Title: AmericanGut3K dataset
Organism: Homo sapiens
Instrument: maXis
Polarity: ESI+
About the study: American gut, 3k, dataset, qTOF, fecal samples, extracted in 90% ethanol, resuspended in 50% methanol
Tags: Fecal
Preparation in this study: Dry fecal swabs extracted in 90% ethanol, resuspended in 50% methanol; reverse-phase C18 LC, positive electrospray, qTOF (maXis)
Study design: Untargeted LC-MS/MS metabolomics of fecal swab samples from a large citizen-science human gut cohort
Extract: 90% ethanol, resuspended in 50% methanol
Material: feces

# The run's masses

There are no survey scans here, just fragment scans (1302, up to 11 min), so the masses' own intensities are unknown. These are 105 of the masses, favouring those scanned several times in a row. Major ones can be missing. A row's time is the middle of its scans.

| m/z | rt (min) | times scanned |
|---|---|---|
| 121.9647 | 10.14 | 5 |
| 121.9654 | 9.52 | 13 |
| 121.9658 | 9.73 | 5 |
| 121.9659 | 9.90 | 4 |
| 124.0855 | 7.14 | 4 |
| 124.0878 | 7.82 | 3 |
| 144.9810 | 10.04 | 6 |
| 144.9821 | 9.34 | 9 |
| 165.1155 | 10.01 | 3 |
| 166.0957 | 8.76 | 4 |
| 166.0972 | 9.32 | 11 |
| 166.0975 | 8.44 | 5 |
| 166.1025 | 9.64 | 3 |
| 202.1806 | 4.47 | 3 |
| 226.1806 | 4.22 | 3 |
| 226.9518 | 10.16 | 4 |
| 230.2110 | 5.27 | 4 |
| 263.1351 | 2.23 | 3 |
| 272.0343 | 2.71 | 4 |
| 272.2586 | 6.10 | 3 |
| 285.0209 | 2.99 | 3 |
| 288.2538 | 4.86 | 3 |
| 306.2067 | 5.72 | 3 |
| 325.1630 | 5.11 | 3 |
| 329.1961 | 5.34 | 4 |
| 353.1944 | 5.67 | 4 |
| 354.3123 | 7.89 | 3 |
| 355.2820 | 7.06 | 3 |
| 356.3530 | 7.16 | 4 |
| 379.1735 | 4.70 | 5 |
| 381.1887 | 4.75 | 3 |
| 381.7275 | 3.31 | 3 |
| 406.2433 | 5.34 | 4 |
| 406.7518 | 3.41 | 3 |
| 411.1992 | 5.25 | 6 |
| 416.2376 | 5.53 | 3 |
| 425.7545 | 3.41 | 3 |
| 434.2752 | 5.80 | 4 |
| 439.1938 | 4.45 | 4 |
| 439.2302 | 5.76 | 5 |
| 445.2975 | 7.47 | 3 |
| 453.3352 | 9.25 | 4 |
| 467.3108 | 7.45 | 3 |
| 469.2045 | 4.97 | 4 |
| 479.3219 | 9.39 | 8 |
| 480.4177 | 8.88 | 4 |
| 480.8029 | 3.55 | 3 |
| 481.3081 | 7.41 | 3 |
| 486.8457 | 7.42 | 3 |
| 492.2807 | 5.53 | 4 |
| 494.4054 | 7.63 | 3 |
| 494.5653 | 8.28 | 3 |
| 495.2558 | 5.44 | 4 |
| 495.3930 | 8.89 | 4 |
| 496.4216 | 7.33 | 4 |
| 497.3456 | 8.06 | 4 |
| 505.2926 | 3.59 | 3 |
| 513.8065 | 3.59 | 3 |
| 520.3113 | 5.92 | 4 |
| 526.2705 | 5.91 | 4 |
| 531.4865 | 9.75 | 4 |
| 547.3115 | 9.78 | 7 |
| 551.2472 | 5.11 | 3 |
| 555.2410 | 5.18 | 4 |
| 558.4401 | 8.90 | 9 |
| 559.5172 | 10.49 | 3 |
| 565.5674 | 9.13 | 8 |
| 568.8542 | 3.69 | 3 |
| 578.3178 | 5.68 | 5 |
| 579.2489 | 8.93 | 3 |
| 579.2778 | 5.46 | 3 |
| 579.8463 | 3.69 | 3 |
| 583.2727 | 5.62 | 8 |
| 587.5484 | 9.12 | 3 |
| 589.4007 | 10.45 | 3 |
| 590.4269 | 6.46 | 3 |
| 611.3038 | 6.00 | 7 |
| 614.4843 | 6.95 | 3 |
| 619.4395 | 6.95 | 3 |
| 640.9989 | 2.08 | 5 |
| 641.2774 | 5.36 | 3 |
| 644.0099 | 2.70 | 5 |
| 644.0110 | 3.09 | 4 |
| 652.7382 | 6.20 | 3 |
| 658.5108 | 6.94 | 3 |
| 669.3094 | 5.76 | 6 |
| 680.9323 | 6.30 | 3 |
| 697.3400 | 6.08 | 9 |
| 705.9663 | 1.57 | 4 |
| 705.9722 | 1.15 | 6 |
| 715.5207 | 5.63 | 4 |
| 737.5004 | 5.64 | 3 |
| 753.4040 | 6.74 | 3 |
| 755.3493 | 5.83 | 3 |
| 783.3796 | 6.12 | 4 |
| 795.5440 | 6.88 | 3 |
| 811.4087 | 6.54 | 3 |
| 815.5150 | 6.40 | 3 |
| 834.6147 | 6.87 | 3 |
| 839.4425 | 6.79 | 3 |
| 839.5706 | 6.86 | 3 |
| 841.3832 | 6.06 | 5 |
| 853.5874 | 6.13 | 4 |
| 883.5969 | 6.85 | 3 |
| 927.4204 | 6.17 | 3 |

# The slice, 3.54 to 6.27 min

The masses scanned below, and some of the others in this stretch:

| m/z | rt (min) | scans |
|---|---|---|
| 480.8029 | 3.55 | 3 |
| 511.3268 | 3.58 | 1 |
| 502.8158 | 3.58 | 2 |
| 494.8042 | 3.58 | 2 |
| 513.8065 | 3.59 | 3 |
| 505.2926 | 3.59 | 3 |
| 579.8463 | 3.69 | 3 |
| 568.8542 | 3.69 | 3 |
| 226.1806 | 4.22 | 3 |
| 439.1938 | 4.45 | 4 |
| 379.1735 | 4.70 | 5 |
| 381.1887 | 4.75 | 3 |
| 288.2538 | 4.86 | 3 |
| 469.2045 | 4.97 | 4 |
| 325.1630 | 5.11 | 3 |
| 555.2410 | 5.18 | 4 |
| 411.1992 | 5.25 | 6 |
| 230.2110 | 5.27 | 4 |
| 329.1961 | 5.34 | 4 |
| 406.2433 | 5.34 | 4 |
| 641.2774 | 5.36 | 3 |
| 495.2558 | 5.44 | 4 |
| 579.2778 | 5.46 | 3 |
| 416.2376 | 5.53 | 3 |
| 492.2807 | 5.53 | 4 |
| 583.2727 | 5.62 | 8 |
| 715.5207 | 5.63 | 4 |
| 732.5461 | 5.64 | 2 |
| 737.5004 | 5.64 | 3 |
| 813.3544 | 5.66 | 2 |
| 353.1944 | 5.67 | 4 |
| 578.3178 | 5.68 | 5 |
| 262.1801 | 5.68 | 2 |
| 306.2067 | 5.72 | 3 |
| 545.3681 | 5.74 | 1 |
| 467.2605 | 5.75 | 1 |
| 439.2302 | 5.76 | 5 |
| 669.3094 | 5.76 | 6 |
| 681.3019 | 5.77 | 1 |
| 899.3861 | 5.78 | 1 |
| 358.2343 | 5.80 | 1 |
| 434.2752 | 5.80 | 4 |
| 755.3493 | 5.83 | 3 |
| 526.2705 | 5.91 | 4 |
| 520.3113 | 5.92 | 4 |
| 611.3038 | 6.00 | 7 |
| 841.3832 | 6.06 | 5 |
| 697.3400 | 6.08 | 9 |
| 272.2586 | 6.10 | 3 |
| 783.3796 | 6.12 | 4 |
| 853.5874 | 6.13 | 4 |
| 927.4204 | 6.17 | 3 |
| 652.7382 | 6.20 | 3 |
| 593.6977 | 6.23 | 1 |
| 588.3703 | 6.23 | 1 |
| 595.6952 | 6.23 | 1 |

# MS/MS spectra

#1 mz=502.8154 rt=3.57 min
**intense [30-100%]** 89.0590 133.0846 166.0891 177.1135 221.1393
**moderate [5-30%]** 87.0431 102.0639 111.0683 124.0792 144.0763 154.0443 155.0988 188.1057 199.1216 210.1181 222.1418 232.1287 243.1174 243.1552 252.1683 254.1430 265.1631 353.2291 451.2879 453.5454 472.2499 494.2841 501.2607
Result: Fragments with one fitting formula: 89.0590 C4H9O2+, 87.0431 C4H7O2+. Commonly read as 89.0590 (polyethylene glycol unit), though other structures fit.

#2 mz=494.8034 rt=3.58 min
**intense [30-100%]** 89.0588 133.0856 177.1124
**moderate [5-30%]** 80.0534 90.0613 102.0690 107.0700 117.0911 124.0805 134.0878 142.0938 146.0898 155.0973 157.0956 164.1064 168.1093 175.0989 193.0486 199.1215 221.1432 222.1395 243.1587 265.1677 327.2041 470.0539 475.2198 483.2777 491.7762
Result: Fragments with one fitting formula: 117.0911 C6H13O2+, 107.0700 C4H11O3+, 89.0588 C4H9O2+. Commonly read as 89.0588 (polyethylene glycol unit), though other structures fit.

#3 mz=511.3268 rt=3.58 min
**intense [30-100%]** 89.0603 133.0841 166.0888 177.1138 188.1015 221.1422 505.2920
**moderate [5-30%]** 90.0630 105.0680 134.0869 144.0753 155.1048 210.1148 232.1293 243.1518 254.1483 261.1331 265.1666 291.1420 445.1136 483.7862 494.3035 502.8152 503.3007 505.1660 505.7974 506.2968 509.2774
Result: Ion formula probably C28H47O8+. A better scan would help confirm this. Some main peaks are unassigned, so the spectrum may be mixed.

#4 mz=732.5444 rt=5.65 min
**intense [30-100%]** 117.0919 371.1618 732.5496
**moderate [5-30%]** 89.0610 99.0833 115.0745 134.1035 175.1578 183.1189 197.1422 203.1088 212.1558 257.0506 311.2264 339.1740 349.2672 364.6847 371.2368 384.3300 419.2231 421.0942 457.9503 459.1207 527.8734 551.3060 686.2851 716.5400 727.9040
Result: Ion formula probably C36H78NO13+. A better scan would help confirm this.

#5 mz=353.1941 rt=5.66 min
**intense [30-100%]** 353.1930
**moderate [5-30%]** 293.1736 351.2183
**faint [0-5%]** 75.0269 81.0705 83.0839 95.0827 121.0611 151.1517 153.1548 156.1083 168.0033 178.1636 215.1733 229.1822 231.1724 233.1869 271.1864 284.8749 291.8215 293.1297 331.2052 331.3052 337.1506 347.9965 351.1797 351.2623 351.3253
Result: Ion formula probably C17H30NaO6+. A better scan would help confirm this.

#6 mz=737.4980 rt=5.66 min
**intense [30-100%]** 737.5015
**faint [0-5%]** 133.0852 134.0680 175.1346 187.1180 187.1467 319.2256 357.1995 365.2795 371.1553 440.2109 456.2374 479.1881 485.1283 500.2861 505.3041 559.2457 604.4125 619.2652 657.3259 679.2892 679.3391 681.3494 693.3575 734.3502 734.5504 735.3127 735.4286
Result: Ion formula probably C36H74NaO13+. This ion alone may not settle the call.

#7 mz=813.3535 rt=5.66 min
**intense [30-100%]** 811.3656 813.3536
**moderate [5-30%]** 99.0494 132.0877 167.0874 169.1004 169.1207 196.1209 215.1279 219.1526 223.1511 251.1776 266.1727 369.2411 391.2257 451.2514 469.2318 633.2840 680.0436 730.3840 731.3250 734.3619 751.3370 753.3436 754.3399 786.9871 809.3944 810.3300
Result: Fragments with one fitting formula: 169.1004 C13H13+.

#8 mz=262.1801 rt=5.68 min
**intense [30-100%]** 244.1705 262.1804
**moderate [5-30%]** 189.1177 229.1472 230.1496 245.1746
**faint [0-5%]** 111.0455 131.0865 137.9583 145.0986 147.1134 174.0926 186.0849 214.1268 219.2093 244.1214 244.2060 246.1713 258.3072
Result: Composition C16H24NO2+; not identified further. A better scan would help confirm this.

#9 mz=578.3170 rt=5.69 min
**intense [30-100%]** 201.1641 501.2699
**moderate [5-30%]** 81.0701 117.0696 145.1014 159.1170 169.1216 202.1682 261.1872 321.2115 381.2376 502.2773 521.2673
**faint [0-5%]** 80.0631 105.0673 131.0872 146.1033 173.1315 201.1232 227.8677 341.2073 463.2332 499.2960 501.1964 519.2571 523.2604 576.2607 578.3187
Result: Ion formula probably C27H48NO12+.
Annotated peaks: 81.0701 C6H9+; 117.0696 C9H9+; 145.1014 C11H13+; 159.1170 C12H15+; 169.1216 C10H17O2+; 173.1315 C13H17+; 201.1641 C15H21+; 463.2332 C25H35O8+; 501.2699 C25H41O10+ (C2H7NO2 lost); 502.2773 C25H42O10+•; 578.3187 precursor

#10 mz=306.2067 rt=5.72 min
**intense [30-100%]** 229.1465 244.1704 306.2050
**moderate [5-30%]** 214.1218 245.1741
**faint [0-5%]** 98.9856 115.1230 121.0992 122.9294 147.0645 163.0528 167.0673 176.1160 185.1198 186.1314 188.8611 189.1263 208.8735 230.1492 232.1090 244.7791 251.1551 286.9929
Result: Ion C18H28NO3+, likely [M+H]+ of C18H27NO3; structure open.
Annotated peaks: 189.1263 C13H17O+; 229.1465 C15H19NO+•; 244.1704 C16H22NO+ (C2H6O2 lost); 306.2050 precursor

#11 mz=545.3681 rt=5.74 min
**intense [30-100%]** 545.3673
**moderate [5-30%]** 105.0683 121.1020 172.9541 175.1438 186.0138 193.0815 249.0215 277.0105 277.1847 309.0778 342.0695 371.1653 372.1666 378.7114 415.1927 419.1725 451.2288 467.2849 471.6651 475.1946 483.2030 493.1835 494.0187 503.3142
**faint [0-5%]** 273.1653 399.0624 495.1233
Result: Ion formula probably C27H54NaO9+. This ion alone may not settle the call.

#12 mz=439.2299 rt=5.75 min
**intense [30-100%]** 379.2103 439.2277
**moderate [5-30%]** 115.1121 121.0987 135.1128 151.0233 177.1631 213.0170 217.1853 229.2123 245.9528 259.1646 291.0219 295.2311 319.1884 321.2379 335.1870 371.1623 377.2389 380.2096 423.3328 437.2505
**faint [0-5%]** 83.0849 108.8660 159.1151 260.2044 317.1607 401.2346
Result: Ion formula probably C21H36NaO8+.

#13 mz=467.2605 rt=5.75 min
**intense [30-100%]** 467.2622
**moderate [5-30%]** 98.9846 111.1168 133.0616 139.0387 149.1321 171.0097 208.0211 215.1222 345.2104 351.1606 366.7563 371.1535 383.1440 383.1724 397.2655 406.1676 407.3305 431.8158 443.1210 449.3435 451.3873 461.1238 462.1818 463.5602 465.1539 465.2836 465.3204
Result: Ion formula probably C23H40NaO8+. A better scan would help confirm this.

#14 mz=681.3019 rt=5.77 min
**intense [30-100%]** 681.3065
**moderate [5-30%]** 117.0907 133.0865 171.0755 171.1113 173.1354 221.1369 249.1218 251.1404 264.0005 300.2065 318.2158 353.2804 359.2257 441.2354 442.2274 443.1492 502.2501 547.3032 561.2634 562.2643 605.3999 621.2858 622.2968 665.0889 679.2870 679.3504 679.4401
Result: Fragments with one fitting formula: 171.0755 C7H11N2O3+, 133.0865 C6H13O3+. Commonly read as 133.0865 (polyethylene glycol unit), though other structures fit.

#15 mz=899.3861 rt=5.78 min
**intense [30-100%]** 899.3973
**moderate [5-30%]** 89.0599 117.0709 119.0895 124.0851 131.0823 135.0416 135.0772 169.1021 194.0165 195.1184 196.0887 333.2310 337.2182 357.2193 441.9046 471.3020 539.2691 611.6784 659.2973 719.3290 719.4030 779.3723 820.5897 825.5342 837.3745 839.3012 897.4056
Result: Ion formula probably C41H64NaO20+. A better scan would help confirm this.

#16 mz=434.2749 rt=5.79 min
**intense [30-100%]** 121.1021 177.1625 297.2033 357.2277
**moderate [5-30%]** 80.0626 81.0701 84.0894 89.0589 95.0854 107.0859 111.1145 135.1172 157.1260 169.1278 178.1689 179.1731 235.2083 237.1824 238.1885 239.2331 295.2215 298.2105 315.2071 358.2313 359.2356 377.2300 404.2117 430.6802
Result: Ion C21H40NO8+, likely [M+NH4]+ of C21H36O8; structure open. A better scan would help confirm this.
Annotated peaks: 81.0701 C6H9+; 89.0589 C4H9O2+; 95.0854 C7H11+; 107.0859 C8H11+; 135.1172 C10H15+; 177.1625 C13H21+; 357.2277 C19H33O6+ (C2H7NO2 lost)
Possible structures for C21H36O8 [M+NH4]+ (probability): [7-acetyloxy-4,4-bis(3-acetyloxypropyl)heptyl] acetate, CC(=O)OCCCC(CCCOC(C)=O)(CCCOC(C)=O)CCCOC(C)=O, p=18%; [(2S,3S,4R)-2,3,4-triacetyloxytridecyl] acetate, CCCCCCCCCC(OC(C)=O)C(OC(C)=O)C(COC(C)=O)OC(C)=O, p=3%; not listed, p=79%

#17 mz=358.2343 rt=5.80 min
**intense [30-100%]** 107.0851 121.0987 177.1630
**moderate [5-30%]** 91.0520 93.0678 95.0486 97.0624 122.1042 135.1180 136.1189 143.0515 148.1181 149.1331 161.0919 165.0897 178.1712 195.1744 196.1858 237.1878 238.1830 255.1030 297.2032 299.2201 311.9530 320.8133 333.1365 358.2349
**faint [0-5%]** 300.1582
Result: Precursor loses C6H12O6 to 178.1712. Fragments with one fitting formula: 149.1331 C11H17+, 107.0851 C8H11+.

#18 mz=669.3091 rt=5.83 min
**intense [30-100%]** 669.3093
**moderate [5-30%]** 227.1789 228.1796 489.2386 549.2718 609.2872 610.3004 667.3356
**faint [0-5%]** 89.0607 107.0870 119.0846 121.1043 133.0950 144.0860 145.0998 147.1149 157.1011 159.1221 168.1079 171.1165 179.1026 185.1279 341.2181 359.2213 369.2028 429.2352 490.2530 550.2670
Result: Ion formula probably C31H50NaO14+.
Annotated peaks: 119.0846 C9H11+; 157.1011 C12H13+; 171.1165 C13H15+; 227.1789 C17H23+; 341.2181 C15H33O8+; 359.2213 C22H31O4+; 369.2028 C21H30NaO4+; 490.2530 C25H39NaO8+•; 549.2718 C29H41O10+; 609.2872 C29H46NaO12+ (C2H4O2 lost); 610.3004 C31H46O12+•; 669.3093 precursor

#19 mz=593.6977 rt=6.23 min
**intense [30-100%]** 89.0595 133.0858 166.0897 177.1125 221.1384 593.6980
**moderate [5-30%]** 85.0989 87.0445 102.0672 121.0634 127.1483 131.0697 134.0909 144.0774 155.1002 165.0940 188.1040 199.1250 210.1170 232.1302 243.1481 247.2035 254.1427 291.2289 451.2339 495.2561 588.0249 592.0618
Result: Fragments with one fitting formula: 127.1483 C9H19+, 89.0595 C4H9O2+, 87.0445 C4H7O2+. Commonly read as 89.0595 (polyethylene glycol unit), though other structures fit.

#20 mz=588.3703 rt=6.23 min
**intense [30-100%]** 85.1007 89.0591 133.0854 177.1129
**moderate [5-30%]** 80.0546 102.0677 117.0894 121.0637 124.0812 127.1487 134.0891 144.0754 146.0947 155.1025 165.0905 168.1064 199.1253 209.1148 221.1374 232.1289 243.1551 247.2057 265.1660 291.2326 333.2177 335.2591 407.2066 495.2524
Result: Fragments with one fitting formula: 144.0754 C5H10N3O2+, 127.1487 C9H19+, 89.0591 C4H9O2+, 85.1007 C6H13+. Commonly read as 89.0591 (polyethylene glycol unit), though other structures fit.

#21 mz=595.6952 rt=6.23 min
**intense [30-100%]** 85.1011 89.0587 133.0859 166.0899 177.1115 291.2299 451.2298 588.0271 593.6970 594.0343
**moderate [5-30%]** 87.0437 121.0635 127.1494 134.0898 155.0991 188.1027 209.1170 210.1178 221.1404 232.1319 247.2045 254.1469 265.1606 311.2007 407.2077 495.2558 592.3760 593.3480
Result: Fragments with one fitting formula: 133.0859 C6H13O3+, 89.0587 C4H9O2+, 87.0437 C4H7O2+, 85.1011 C6H13+. Commonly read as 133.0859 (polyethylene glycol unit), 89.0587 (polyethylene glycol unit), though other structures fit.

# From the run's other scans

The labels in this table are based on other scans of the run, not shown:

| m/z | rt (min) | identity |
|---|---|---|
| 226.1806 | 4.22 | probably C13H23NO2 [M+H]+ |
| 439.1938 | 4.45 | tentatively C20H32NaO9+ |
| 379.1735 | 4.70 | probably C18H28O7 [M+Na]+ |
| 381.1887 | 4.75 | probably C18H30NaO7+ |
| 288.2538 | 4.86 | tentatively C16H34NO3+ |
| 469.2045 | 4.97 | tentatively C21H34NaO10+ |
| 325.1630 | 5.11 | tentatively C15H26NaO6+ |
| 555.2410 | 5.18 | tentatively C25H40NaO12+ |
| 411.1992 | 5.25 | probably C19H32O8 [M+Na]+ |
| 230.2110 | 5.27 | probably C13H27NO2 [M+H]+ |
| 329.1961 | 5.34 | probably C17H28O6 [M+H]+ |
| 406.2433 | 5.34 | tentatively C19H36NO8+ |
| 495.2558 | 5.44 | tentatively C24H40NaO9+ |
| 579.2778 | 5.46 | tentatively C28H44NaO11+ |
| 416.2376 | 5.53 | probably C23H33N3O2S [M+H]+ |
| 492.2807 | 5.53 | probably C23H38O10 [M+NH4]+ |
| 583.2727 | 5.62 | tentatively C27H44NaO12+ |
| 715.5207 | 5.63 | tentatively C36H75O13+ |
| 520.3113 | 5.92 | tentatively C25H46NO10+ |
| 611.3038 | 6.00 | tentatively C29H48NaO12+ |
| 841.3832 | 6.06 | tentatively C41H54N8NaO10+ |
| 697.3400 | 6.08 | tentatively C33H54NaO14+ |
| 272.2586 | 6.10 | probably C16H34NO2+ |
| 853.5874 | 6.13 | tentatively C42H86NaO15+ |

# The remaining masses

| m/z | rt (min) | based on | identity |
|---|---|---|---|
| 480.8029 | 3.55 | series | likely a PEG-type polymer or detergent, one of a series 44.026 Da apart in neutral mass |
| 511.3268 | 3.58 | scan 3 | tentatively C28H47O8+ (the spectrum may be mixed) |
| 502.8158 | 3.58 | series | likely a PEG-type polymer or detergent, one of a series 44.026 Da apart in neutral mass |
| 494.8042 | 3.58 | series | likely a PEG-type polymer or detergent, one of a series 44.026 Da apart in neutral mass |
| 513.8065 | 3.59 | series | likely a PEG-type polymer or detergent, one of a series 44.026 Da apart in neutral mass |
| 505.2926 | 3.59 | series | likely a PEG-type polymer or detergent, one of a series 44.026 Da apart in neutral mass |
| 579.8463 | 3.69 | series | likely a PEG-type polymer or detergent, one of a series 44.026 Da apart in neutral mass |
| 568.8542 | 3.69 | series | likely a PEG-type polymer or detergent, one of a series 44.026 Da apart in neutral mass |
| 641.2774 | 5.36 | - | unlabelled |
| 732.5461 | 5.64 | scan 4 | tentatively C36H78NO13+ |
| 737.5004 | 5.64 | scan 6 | tentatively C36H74NaO13+ |
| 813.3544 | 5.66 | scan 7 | unlabelled |
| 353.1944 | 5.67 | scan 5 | tentatively C17H30NaO6+ |
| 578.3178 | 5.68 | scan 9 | tentatively C27H48NO12+ |
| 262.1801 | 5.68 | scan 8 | probably C16H24NO2+ |
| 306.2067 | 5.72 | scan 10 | probably C18H27NO3 [M+H]+ |
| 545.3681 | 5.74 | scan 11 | tentatively C27H54NaO9+ |
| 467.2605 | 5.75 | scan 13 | tentatively C23H40NaO8+ |
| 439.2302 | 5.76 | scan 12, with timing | probably [M+Na]+ of the molecule that gives 434.2752 (C21H36O8) |
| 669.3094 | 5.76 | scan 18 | tentatively C31H50NaO14+ |
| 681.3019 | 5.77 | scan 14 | unlabelled |
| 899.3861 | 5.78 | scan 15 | tentatively C41H64NaO20+ |
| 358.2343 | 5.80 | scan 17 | unlabelled |
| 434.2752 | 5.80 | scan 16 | probably C21H36O8 [M+NH4]+ |
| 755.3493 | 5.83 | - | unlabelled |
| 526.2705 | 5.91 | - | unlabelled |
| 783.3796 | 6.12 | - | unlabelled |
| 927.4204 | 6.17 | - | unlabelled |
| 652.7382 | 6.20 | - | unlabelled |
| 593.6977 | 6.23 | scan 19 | unlabelled |
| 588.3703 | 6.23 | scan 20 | unlabelled |
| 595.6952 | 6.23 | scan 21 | unlabelled |

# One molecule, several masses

- At 5.80 min, 2 masses probably come from one molecule, C21H36O8: 434.2752 [M+NH4]+ and 439.2302 [M+Na]+.